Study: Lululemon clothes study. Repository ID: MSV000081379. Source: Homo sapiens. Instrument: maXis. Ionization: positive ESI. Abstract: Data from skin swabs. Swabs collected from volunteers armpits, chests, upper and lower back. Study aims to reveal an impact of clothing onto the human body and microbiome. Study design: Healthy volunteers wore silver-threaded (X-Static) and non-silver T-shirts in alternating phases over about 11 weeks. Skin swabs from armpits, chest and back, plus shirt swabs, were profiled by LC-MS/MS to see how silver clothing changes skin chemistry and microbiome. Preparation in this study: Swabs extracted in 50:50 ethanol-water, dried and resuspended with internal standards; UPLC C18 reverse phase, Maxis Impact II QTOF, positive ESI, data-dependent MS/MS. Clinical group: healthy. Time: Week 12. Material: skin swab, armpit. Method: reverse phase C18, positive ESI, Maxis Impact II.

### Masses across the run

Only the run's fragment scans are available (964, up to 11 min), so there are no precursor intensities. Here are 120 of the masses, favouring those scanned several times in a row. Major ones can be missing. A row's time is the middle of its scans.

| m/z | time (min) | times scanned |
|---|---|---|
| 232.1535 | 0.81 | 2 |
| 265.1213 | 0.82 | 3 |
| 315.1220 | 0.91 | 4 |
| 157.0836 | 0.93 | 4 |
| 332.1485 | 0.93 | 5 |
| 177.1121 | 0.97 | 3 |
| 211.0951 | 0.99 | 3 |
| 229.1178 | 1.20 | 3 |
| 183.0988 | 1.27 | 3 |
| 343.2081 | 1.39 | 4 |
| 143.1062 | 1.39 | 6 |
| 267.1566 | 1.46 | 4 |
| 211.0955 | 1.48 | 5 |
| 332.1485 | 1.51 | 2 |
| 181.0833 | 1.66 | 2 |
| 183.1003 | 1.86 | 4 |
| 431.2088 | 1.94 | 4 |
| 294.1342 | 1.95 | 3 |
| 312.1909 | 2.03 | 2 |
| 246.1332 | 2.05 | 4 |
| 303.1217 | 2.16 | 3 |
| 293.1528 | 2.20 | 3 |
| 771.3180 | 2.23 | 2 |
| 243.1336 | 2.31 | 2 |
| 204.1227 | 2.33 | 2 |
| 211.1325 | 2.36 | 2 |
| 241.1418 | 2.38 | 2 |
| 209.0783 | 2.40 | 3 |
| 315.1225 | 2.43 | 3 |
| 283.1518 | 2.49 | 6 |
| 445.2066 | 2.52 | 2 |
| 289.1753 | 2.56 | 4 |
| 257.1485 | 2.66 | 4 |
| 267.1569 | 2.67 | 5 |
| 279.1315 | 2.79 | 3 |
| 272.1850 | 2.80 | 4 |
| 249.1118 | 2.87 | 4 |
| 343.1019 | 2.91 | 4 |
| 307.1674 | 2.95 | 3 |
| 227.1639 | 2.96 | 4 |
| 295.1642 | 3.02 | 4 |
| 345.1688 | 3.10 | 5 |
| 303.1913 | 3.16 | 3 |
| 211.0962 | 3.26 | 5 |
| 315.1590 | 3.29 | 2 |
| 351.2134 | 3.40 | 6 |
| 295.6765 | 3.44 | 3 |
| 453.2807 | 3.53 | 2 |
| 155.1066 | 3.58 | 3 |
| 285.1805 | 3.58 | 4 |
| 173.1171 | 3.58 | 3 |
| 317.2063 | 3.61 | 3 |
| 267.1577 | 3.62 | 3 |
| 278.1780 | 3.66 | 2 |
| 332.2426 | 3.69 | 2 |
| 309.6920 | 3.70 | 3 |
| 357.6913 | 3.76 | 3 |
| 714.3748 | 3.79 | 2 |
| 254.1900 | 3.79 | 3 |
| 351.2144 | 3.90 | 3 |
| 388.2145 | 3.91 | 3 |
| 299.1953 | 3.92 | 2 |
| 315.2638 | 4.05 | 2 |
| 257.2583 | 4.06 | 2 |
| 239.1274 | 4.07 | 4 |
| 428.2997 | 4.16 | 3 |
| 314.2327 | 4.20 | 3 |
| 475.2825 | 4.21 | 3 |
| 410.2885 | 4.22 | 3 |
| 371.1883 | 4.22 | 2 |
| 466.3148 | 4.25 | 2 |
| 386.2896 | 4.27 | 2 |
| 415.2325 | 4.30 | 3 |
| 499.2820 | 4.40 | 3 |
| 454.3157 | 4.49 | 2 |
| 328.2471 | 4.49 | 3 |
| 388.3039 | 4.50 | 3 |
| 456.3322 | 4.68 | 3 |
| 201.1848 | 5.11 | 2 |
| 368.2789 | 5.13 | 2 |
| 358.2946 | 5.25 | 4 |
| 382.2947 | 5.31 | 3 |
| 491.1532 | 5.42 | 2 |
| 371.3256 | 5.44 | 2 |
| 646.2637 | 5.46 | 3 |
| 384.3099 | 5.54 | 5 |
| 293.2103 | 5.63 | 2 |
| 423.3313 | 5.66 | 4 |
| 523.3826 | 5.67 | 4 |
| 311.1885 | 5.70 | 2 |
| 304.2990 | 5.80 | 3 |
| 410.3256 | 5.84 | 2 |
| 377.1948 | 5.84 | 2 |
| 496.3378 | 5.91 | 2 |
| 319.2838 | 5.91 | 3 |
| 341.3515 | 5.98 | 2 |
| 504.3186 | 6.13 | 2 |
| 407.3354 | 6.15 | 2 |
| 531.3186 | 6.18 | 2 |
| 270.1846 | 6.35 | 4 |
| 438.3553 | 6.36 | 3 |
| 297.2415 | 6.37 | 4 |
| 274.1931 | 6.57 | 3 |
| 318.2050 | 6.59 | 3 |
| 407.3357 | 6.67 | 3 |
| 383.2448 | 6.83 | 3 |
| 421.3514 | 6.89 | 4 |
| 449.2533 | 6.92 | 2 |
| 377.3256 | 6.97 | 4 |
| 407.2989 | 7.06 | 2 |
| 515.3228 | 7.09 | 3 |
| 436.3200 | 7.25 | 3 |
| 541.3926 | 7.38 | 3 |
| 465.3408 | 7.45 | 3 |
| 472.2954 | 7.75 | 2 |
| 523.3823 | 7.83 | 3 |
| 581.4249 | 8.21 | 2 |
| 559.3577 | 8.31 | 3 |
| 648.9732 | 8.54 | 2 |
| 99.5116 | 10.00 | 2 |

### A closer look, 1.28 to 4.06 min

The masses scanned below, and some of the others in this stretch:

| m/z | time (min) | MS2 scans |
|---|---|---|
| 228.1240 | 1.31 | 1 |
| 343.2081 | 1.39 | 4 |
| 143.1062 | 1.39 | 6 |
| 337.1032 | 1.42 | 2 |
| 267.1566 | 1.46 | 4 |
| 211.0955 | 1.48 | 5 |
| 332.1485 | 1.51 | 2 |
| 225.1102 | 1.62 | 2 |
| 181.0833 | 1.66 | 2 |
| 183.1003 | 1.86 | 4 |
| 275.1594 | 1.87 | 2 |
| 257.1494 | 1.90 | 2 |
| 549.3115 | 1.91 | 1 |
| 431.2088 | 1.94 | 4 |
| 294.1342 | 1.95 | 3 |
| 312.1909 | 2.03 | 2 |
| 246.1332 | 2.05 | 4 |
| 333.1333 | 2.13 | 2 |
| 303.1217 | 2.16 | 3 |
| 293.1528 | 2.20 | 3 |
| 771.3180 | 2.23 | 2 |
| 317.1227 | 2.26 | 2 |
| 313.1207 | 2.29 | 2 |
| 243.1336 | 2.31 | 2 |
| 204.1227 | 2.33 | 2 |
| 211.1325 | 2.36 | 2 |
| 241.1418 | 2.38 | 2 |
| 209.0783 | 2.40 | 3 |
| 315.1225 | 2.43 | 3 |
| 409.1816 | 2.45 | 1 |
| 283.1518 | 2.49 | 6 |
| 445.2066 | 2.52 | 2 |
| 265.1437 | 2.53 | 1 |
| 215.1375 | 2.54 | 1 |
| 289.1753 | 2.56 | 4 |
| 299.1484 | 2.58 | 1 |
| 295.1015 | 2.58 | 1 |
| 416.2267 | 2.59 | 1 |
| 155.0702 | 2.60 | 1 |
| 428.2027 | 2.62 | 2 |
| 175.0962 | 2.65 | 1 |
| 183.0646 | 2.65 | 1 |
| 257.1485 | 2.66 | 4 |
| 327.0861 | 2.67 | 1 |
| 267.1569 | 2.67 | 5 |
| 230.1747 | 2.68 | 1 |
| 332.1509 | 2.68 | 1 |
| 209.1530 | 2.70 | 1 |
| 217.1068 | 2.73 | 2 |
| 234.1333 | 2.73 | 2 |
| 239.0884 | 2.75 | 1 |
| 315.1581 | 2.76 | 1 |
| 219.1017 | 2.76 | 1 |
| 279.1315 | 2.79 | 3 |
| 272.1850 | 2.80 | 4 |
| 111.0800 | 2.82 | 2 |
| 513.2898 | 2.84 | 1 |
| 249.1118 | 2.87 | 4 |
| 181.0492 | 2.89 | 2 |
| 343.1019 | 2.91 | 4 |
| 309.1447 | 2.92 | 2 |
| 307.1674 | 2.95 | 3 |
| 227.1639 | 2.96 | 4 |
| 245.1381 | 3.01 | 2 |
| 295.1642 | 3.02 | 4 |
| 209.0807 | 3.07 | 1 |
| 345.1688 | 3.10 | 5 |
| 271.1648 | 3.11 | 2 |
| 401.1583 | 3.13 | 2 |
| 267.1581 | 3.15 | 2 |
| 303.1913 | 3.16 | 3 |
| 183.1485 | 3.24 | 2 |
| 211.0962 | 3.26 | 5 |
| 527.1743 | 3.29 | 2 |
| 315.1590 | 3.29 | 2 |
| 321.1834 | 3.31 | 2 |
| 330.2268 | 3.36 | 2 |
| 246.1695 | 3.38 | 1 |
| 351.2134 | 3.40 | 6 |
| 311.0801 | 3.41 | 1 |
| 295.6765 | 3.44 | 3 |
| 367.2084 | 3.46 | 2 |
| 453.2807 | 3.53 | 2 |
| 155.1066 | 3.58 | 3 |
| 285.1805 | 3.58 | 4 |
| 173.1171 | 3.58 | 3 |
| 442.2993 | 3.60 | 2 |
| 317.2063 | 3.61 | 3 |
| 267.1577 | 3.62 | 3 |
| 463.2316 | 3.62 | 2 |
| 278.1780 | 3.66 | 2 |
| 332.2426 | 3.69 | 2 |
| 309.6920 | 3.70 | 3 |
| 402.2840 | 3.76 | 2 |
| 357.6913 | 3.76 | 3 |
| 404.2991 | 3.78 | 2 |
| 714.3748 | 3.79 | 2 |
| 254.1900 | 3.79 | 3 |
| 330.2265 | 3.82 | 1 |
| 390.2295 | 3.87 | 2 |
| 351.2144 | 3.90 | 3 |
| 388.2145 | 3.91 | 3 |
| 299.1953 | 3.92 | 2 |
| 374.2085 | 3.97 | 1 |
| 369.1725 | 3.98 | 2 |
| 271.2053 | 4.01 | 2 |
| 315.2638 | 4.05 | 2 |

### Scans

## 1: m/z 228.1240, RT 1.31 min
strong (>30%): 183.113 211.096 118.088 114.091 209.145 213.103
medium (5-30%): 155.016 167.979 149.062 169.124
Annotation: Ion formula probably C11H18NO4+. This ion alone may not settle the call. Some main peaks are unassigned, so the spectrum may be mixed.

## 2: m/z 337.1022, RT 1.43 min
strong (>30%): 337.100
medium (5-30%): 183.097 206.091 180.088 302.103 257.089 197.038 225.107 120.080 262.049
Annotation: Formula C16H14F2N2O4 ([M+H]+), rings plus double bonds: 10. No structure assigned.
Peak formulas, by exact mass:
- 120.080 = C8H10N+
- 225.107 = C13H15F2O+
- 257.089 = C15H11F2N2+ loss of CH4O4
- 262.049 = C13H9FNO4+ loss of C3H6FN
- 337.100 = precursor

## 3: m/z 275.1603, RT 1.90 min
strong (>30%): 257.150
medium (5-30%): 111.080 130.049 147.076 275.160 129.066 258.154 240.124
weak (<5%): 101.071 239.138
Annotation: Ion formula C12H23N2O5+; adduct and structure open. Estimated probability 0.99. Class: Carboxylic acids and derivatives.
Peak formulas, by exact mass:
- 111.080 = C7H11O+
- 129.066 = C5H9N2O2+
- 130.049 = C5H8NO3+
- 147.076 = C5H11N2O3+
- 240.124 = C12H18NO4+ loss of H2O + NH3
- 257.150 = C12H21N2O4+ loss of H2O
- 275.160 = precursor

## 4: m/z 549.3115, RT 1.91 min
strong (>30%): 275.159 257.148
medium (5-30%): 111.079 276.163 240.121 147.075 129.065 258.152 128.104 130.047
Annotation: Ion formula C24H45N4O10+; adduct and structure open. Estimated probability 0.96. Class: Carboxylic acids and derivatives.
Peak formulas, by exact mass:
- 129.065 = C5H9N2O2+
- 147.075 = C5H11N2O3+
- 275.159 = C12H23N2O5+

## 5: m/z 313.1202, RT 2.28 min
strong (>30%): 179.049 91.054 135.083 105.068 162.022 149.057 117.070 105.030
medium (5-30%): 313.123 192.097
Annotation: Likely formula C14H20N2O4S ([M+H]+, ion C14H21N2O4S+). Estimated probability 0.91. Class: Carboxylic acids and derivatives. This scan alone may not settle the call.
Peak formulas, by exact mass:
- 91.054 = C7H7+
- 105.030 = C2H5N2O3+
- 117.070 = C9H9+
- 135.083 = C6H15OS+
- 149.057 = C4H9N2O4+
- 162.022 = C5H8NO3S+
- 313.123 = precursor

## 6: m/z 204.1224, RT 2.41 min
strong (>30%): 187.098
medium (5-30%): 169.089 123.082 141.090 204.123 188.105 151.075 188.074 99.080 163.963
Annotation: Likely formula C9H14O4 ([M+NH4]+, ion C9H18NO4+). Estimated probability 0.94.
Structure candidates for C9H14O4 [M+NH4]+, most likely first:
- 5-(2-Methylpropyl)tetrahydro-2-oxo-3-furancarboxylic acid, CC(C)CC1CC(C(=O)O)C(=O)O1 0.12
- 5-Butyltetrahydro-2-oxo-3-furancarboxylic acid, CCCCC1CC(C(=O)O)C(=O)O1 0.05
- 3-(Carboxymethyl)-2,2-dimethylcyclobutanecarboxylic acid, CC1(C)C(CC(=O)O)CC1C(=O)O 0.03
- 4-butyl-5-oxooxolane-2-carboxylic acid, CCCCC1CC(C(=O)O)OC1=O 0.03
- something else 0.77
Peak formulas, by exact mass:
- 99.080 = C6H11O+
- 123.082 = C8H11O+
- 141.090 = C8H13O2+ loss of CH5NO2
- 151.075 = C9H11O2+ loss of 2 H2O + NH3
- 187.098 = C9H15O4+ loss of NH3
- 204.123 = precursor

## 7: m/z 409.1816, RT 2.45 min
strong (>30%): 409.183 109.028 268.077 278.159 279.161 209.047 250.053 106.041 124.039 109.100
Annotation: Ion formula probably C19H30NaO8+. This ion alone may not settle the call.

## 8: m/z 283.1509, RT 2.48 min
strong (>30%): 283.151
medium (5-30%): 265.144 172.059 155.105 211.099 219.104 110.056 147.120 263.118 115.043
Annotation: Ion formula probably C15H23O5+. This scan alone may not settle the call.

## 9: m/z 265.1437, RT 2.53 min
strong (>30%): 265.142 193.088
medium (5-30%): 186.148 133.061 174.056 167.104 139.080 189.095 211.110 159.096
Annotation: Ion formula probably C15H21O4+. Some main peaks are unassigned, so the spectrum may be mixed.

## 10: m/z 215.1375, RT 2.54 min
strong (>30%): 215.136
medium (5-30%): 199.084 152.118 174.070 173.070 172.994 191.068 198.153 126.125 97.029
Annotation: Ion formula probably C10H19N2O3+. This scan alone may not settle the call.

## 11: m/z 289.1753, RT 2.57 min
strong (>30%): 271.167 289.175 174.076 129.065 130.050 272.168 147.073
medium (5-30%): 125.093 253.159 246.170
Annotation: Ion formula probably C13H25N2O5+. Estimated probability 0.60. Class: Carboxylic acids and derivatives.
Structure candidates for C13H24N2O5 [M+H]+, most likely first:
- CCCCC(C)(O)CC(=O)NC(CCC(N)=O)C(=O)O 0.06
- 5-amino-2-(3-hydroxyoctanoylamino)-5-oxopentanoic acid, CCCCCC(O)CC(=O)NC(CCC(N)=O)C(=O)O (in silico) 0.05
- NC(=O)CCC(NC(=O)CCCCCCCO)C(=O)O (in silico) 0.03
- something else 0.86
Peak formulas, by exact mass:
- 129.065 = C5H9N2O2+
- 130.050 = C5H8NO3+
- 174.076 = C7H12NO4+
- 246.170 = C12H24NO4+ loss of HNCO
- 271.167 = C13H23N2O4+ loss of H2O
- 289.175 = precursor

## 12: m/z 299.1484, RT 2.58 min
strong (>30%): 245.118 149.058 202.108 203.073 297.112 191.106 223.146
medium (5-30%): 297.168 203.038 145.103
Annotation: Ion formula probably C15H23O6+. This spectrum alone may not be enough to confirm it. Some main peaks are unassigned, so the spectrum may be mixed.

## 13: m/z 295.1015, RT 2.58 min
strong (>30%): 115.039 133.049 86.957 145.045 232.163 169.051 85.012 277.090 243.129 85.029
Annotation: Ion formula probably C11H19O9+. Some main peaks are unassigned, so the spectrum may be mixed.

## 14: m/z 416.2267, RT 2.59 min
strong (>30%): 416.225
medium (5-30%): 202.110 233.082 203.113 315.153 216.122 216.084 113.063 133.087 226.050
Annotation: Ion formula C20H34NO8+; adduct and structure open. This scan alone may not settle the call.

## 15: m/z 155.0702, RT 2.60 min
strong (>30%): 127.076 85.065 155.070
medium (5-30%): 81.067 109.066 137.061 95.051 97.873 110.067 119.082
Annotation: Ion formula C8H11O3+; adduct and structure open. Estimated probability 1.00.
Peak formulas, by exact mass:
- 85.065 = C5H9O+ loss of C3H2O2
- 95.051 = C6H7O+ loss of C2H4O2
- 109.066 = C7H9O+ loss of CH2O2
- 127.076 = C7H11O2+ loss of CO
- 137.061 = C8H9O2+ loss of H2O
- 155.070 = precursor

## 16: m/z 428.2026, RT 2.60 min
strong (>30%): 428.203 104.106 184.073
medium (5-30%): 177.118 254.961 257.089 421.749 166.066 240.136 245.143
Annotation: Tentatively the lipid LPC 9:1;O2 (C17H34NO9P, [M+H]+). Estimated probability 0.52.
Peak formulas, by exact mass:
- 104.106 = C5H14NO+
- 166.066 = C12H8N+
- 184.073 = C5H15NO4P+
- 240.136 = C9H23NO4P+
- 428.203 = precursor

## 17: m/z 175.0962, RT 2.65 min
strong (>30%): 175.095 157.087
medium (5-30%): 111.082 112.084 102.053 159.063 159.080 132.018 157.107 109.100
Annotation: Likely formula C8H14O4 ([M+H]+, ion C8H15O4+).

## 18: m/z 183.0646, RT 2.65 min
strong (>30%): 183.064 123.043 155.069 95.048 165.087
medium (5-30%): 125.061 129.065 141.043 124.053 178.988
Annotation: Likely formula C9H10O4 ([M+H]+, ion C9H11O4+).

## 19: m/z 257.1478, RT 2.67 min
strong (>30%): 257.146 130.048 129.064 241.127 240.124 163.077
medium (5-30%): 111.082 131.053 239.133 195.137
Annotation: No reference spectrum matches. No confident formula. Neutral losses: NH3 to 240.124.

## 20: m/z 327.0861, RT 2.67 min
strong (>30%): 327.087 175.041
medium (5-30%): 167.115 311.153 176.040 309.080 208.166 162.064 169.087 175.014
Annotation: Ion formula probably C18H15O6+. This scan alone may not settle the call. Some main peaks are unassigned, so the spectrum may be mixed.

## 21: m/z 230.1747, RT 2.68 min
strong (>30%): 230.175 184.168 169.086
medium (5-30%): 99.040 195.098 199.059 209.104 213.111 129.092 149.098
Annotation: Likely formula C12H23NO3 ([M+H]+, ion C12H24NO3+).

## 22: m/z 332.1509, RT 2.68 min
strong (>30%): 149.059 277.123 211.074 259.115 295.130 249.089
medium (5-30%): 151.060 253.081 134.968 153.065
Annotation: Ion formula probably C18H22NO5+. This scan alone may not settle the call.

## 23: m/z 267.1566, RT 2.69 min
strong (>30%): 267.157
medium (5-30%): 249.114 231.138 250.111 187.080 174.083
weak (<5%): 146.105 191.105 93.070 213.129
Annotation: Ion formula probably C15H23O4+. This scan alone may not settle the call.

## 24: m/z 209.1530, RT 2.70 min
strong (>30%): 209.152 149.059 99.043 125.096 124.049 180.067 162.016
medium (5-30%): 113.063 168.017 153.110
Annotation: Ion formula probably C13H21O2+.

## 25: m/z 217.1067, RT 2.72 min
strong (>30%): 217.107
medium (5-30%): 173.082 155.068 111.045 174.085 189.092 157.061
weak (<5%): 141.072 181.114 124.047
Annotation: Ion formula C10H17O5+; adduct and structure open. This scan alone may not settle the call.

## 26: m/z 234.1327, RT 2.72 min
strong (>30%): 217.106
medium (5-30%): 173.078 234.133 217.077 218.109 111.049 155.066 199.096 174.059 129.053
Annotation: Ion formula C10H20NO5+; adduct and structure open. Estimated probability 0.95.
Peak formulas, by exact mass:
- 129.053 = C6H9O3+
- 199.096 = C10H15O4+ loss of H2O + NH3
- 217.106 = C10H17O5+ loss of NH3
- 234.133 = precursor

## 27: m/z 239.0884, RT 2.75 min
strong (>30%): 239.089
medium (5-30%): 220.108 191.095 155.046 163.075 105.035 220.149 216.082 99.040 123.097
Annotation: Ion formula C10H16NaO5+; adduct and structure open. This ion alone may not settle the call.

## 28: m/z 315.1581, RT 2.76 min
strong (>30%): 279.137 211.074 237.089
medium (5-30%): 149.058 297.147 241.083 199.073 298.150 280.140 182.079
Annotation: Likely formula C19H22O4 ([M+H]+, ion C19H23O4+). Estimated probability 0.72.
Peak formulas, by exact mass:
- 149.058 = C9H9O2+
- 211.074 = C14H11O2+
- 237.089 = C16H13O2+
- 241.083 = C15H13O3+ loss of C4H10O
- 279.137 = C19H19O2+ loss of 2 H2O
- 297.147 = C19H21O3+ loss of H2O

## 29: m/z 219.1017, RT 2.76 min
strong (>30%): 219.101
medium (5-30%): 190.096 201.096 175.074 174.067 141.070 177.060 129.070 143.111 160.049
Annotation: Ion formula probably C13H15O3+.

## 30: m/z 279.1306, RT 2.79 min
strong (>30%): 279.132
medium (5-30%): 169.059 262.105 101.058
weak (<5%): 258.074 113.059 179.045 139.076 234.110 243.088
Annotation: Likely formula C12H20N2O4 ([M+Na]+, ion C12H20N2NaO4+). Estimated probability 0.92. Class: Carboxylic acids and derivatives. This ion alone may not settle the call.
Peak formulas, by exact mass:
- 101.058 = C5H9O2+
- 139.076 = C8H11O2+
- 234.110 = C11H17NNaO3+ loss of CH3NO
- 262.105 = C12H17NNaO4+ loss of NH3
- 279.132 = precursor

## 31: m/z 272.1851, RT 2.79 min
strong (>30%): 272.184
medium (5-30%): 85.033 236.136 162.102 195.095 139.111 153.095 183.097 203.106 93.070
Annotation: Ion formula probably C14H26NO4+. This scan alone may not settle the call.

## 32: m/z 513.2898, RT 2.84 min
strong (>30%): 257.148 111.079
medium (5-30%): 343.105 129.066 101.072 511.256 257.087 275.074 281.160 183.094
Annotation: Comes out with scan 30, and the two masses fit one molecule, C12H20N2O4, as [M+Na]+ there and [2M+H]+ here. That would make the ion C24H41N4O8+.
Peak formulas, by exact mass:
- 101.072 = C4H9N2O+
- 111.079 = C7H11O+
- 129.066 = C5H9N2O2+
- 257.087 = C9H13N4O5+
- 275.074 = C11H15O8+

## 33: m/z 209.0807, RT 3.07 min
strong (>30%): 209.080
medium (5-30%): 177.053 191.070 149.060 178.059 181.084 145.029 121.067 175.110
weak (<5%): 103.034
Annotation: Ion formula C11H13O4+; adduct and structure open. Estimated probability 1.00.
Structure candidates for C11H12O4 [M+H]+, most likely first:
- Sinapaldehyde, COc1cc(C=CC=O)cc(OC)c1O 0.07
- COC(=O)C1=COC2OCC3=CCC1C32 0.06
- something else 0.87
Peak formulas, by exact mass:
- 145.029 = C9H5O2+
- 149.060 = C9H9O2+ loss of C2H4O2
- 177.053 = C10H9O3+ loss of CH4O
- 191.070 = C11H11O3+ loss of H2O
- 209.080 = precursor

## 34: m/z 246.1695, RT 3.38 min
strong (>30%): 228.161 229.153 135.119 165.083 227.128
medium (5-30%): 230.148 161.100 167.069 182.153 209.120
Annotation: Ion formula probably C12H24NO4+.

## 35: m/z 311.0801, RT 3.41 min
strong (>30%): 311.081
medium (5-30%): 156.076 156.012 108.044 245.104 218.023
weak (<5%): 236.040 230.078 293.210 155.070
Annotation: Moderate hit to Sulfadimethoxine, COc1cc(NS(=O)(=O)c2ccc(N)cc2)nc(OC)n1; C12H14N4O4S as [M+H]+. The formula is firmer than the structure. The spectrum does not separate it from Sulfadoxine (COc1ncnc(NS(=O)(=O)c2ccc(N)cc2)c1OC). Class: Benzenoids / Benzene and substituted derivatives.
Peak formulas, by exact mass:
- 108.044 = C6H6NO+
- 155.070 = C8H11O3+
- 156.012 = C6H6NO2S+
- 156.076 = C6H10N3O2+
- 218.023 = C6H8N3O4S+ loss of C6H7N
- 236.040 = C11H10NO3S+ loss of CH5N3O
- 245.104 = C12H13N4O2+ loss of H2O2S
- 311.081 = precursor

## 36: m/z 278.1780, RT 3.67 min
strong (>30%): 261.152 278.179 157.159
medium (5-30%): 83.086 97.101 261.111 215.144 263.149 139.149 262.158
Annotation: Ion formula C13H28NO3S+; adduct and structure open. Estimated probability 0.94. Class: Carboxylic acids and derivatives.
Peak formulas, by exact mass:
- 83.086 = C6H11+
- 97.101 = C7H13+
- 139.149 = C10H19+
- 157.159 = C10H21O+
- 215.144 = C12H23OS+ loss of CH5NO2
- 261.152 = C13H25O3S+ loss of NH3
- 278.179 = precursor

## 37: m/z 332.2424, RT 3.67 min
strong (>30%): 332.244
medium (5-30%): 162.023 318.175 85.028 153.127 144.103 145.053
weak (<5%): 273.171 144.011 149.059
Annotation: CAR 10:0;O, C17H33NO5, [M+H]+; acylcarnitine by its class-specific fragments.
Peak formulas, by exact mass:
- 85.028 = C4H5O2+
- 144.103 = C7H14NO2+
- 149.059 = C9H9O2+
- 153.127 = C10H17O+
- 273.171 = C14H25O5+ loss of C3H9N
- 332.244 = precursor

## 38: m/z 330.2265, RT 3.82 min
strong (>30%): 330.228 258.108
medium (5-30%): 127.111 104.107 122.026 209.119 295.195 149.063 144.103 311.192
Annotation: acylcarnitine; CAR 10:1;O; C17H31NO5; [M+H]+.
Peak formulas, by exact mass:
- 104.107 = C5H14NO+
- 127.111 = C8H15O+
- 144.103 = C7H14NO2+
- 330.228 = precursor

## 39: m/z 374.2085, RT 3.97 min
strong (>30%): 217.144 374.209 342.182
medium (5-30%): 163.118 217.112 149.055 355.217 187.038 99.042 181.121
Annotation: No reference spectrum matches. No confident formula. Neutral losses: CH4O to 342.182.

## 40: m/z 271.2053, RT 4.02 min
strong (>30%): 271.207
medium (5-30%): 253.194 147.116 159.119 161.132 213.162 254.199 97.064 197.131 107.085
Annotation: Ion formula C19H27O+; adduct and structure open. May be an in-source fragment. Estimated probability 0.97.
Peak formulas, by exact mass:
- 97.064 = C6H9O+
- 107.085 = C8H11+
- 147.116 = C11H15+
- 161.132 = C12H17+
- 197.131 = C15H17+ loss of C4H10O
- 213.162 = C16H21+ loss of C3H6O
- 253.194 = C19H25+ loss of H2O
- 271.207 = precursor

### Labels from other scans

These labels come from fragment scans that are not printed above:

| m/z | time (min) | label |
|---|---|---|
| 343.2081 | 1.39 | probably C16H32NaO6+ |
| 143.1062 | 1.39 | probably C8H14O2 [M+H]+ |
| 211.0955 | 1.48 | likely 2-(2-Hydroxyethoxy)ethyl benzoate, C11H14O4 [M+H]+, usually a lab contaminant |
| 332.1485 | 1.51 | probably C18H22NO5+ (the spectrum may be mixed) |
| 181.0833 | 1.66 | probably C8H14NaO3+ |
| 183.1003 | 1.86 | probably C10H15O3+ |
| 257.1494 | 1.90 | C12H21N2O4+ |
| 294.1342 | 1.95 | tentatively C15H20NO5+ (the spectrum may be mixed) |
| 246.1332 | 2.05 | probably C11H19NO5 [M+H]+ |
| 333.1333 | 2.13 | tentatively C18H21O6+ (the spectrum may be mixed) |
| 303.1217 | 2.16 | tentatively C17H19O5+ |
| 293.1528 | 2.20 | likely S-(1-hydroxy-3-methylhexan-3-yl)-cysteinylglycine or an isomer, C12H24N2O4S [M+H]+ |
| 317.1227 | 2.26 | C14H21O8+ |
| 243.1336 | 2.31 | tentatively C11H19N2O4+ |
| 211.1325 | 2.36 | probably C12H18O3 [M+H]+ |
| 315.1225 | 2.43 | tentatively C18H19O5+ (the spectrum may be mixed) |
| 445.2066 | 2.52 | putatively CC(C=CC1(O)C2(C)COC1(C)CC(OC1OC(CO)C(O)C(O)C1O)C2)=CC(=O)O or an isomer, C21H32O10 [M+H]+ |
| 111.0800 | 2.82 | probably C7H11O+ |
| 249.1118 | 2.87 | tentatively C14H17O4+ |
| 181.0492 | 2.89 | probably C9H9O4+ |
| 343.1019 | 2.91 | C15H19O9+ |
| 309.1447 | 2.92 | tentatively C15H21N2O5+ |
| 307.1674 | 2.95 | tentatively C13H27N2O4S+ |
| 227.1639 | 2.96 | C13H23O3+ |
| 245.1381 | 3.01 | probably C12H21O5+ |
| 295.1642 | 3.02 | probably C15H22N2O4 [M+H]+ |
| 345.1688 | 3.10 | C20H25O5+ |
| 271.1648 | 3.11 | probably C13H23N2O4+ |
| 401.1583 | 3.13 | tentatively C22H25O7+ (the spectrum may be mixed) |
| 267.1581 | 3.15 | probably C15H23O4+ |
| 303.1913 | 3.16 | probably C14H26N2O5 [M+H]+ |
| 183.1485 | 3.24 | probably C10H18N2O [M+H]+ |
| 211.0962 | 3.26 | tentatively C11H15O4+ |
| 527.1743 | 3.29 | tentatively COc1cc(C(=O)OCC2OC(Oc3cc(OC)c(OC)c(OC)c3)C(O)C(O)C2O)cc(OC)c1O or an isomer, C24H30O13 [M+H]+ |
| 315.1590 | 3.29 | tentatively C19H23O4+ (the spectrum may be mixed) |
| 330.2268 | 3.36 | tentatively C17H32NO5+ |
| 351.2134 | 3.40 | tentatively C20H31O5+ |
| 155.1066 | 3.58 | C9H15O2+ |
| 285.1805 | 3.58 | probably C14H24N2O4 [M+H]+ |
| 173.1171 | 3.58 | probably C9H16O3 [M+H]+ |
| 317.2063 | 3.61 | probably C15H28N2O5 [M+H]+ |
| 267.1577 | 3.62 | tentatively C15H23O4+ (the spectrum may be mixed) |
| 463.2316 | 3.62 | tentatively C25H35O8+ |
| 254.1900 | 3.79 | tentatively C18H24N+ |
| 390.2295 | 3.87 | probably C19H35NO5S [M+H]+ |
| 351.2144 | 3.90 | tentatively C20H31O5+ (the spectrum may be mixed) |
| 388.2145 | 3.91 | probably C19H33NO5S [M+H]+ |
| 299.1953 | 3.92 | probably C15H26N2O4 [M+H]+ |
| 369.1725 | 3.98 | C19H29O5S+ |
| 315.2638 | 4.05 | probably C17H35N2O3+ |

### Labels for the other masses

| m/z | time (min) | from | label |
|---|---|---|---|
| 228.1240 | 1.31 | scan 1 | tentatively C11H18NO4+ (the spectrum may be mixed) |
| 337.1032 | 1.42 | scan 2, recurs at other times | probably C16H14F2N2O4 [M+H]+ (perhaps background, or a peak's tail) |
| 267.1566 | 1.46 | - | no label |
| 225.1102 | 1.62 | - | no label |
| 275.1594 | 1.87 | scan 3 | C12H23N2O5+ |
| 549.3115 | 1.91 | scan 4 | C24H45N4O10+ |
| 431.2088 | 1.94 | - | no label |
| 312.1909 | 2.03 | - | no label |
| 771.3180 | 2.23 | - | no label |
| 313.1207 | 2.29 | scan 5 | probably C14H20N2O4S [M+H]+ |
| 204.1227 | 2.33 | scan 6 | probably C9H14O4 [M+NH4]+ |
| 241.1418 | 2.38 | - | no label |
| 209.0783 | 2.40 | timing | probably [M+Na]+ of the molecule that gives 204.1227 (C9H14O4) |
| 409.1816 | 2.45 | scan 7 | tentatively C19H30NaO8+ |
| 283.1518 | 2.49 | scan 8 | tentatively C15H23O5+ |
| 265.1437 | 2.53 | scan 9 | tentatively C15H21O4+ (the spectrum may be mixed) |
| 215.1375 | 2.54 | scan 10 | tentatively C10H19N2O3+ |
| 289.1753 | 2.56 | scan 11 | tentatively C13H25N2O5+ |
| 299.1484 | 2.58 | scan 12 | tentatively C15H23O6+ (the spectrum may be mixed) |
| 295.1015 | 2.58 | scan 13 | tentatively C11H19O9+ (the spectrum may be mixed) |
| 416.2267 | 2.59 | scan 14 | probably C20H34NO8+ |
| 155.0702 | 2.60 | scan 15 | C8H11O3+ |
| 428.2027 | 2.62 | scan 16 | tentatively LPC 9:1;O2, C17H34NO9P [M+H]+ |
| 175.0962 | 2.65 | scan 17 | probably C8H14O4 [M+H]+ |
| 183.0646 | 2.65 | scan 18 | probably C9H10O4 [M+H]+ |
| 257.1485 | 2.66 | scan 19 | no label |
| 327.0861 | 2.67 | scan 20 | tentatively C18H15O6+ (the spectrum may be mixed) |
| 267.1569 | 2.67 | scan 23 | tentatively C15H23O4+ |
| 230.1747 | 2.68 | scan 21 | probably C12H23NO3 [M+H]+ |
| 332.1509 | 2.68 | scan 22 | tentatively C18H22NO5+ |
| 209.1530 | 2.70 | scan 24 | tentatively C13H21O2+ |
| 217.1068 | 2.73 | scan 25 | probably C10H17O5+ |
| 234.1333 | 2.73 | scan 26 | C10H20NO5+ |
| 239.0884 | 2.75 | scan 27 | probably C10H16NaO5+ |
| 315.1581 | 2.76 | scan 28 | probably C19H22O4 [M+H]+ |
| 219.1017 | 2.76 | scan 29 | tentatively C13H15O3+ |
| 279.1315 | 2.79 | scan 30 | probably C12H20N2O4 [M+Na]+ |
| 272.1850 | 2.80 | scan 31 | tentatively C14H26NO4+ |
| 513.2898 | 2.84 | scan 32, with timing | probably [2M+H]+ of the molecule that gives 279.1315 (C12H20N2O4) |
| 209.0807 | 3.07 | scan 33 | C11H13O4+ |
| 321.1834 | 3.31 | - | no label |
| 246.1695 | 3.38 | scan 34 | tentatively C12H24NO4+ |
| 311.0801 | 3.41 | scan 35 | tentatively Sulfadimethoxine or an isomer, C12H14N4O4S [M+H]+, often an added standard |
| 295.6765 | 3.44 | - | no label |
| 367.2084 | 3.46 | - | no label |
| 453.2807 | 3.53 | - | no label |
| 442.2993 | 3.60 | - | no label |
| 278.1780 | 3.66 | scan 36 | C13H28NO3S+ |
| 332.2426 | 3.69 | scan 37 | CAR 10:0;O, C17H33NO5 [M+H]+ |
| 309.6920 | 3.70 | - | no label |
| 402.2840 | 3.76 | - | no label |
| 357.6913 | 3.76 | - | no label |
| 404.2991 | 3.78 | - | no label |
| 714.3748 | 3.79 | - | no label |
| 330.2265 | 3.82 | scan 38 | CAR 10:1;O, C17H31NO5 [M+H]+ |
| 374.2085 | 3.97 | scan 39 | no label |
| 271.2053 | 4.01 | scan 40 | C19H27O+ |

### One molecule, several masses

- At 2.33 min, 2 masses probably come from one molecule, C9H14O4: 204.1227 [M+NH4]+ and 209.0783 [M+Na]+.
- At 2.79 min, 2 masses probably come from one molecule, C12H20N2O4: 279.1315 [M+Na]+ and 513.2898 [2M+H]+.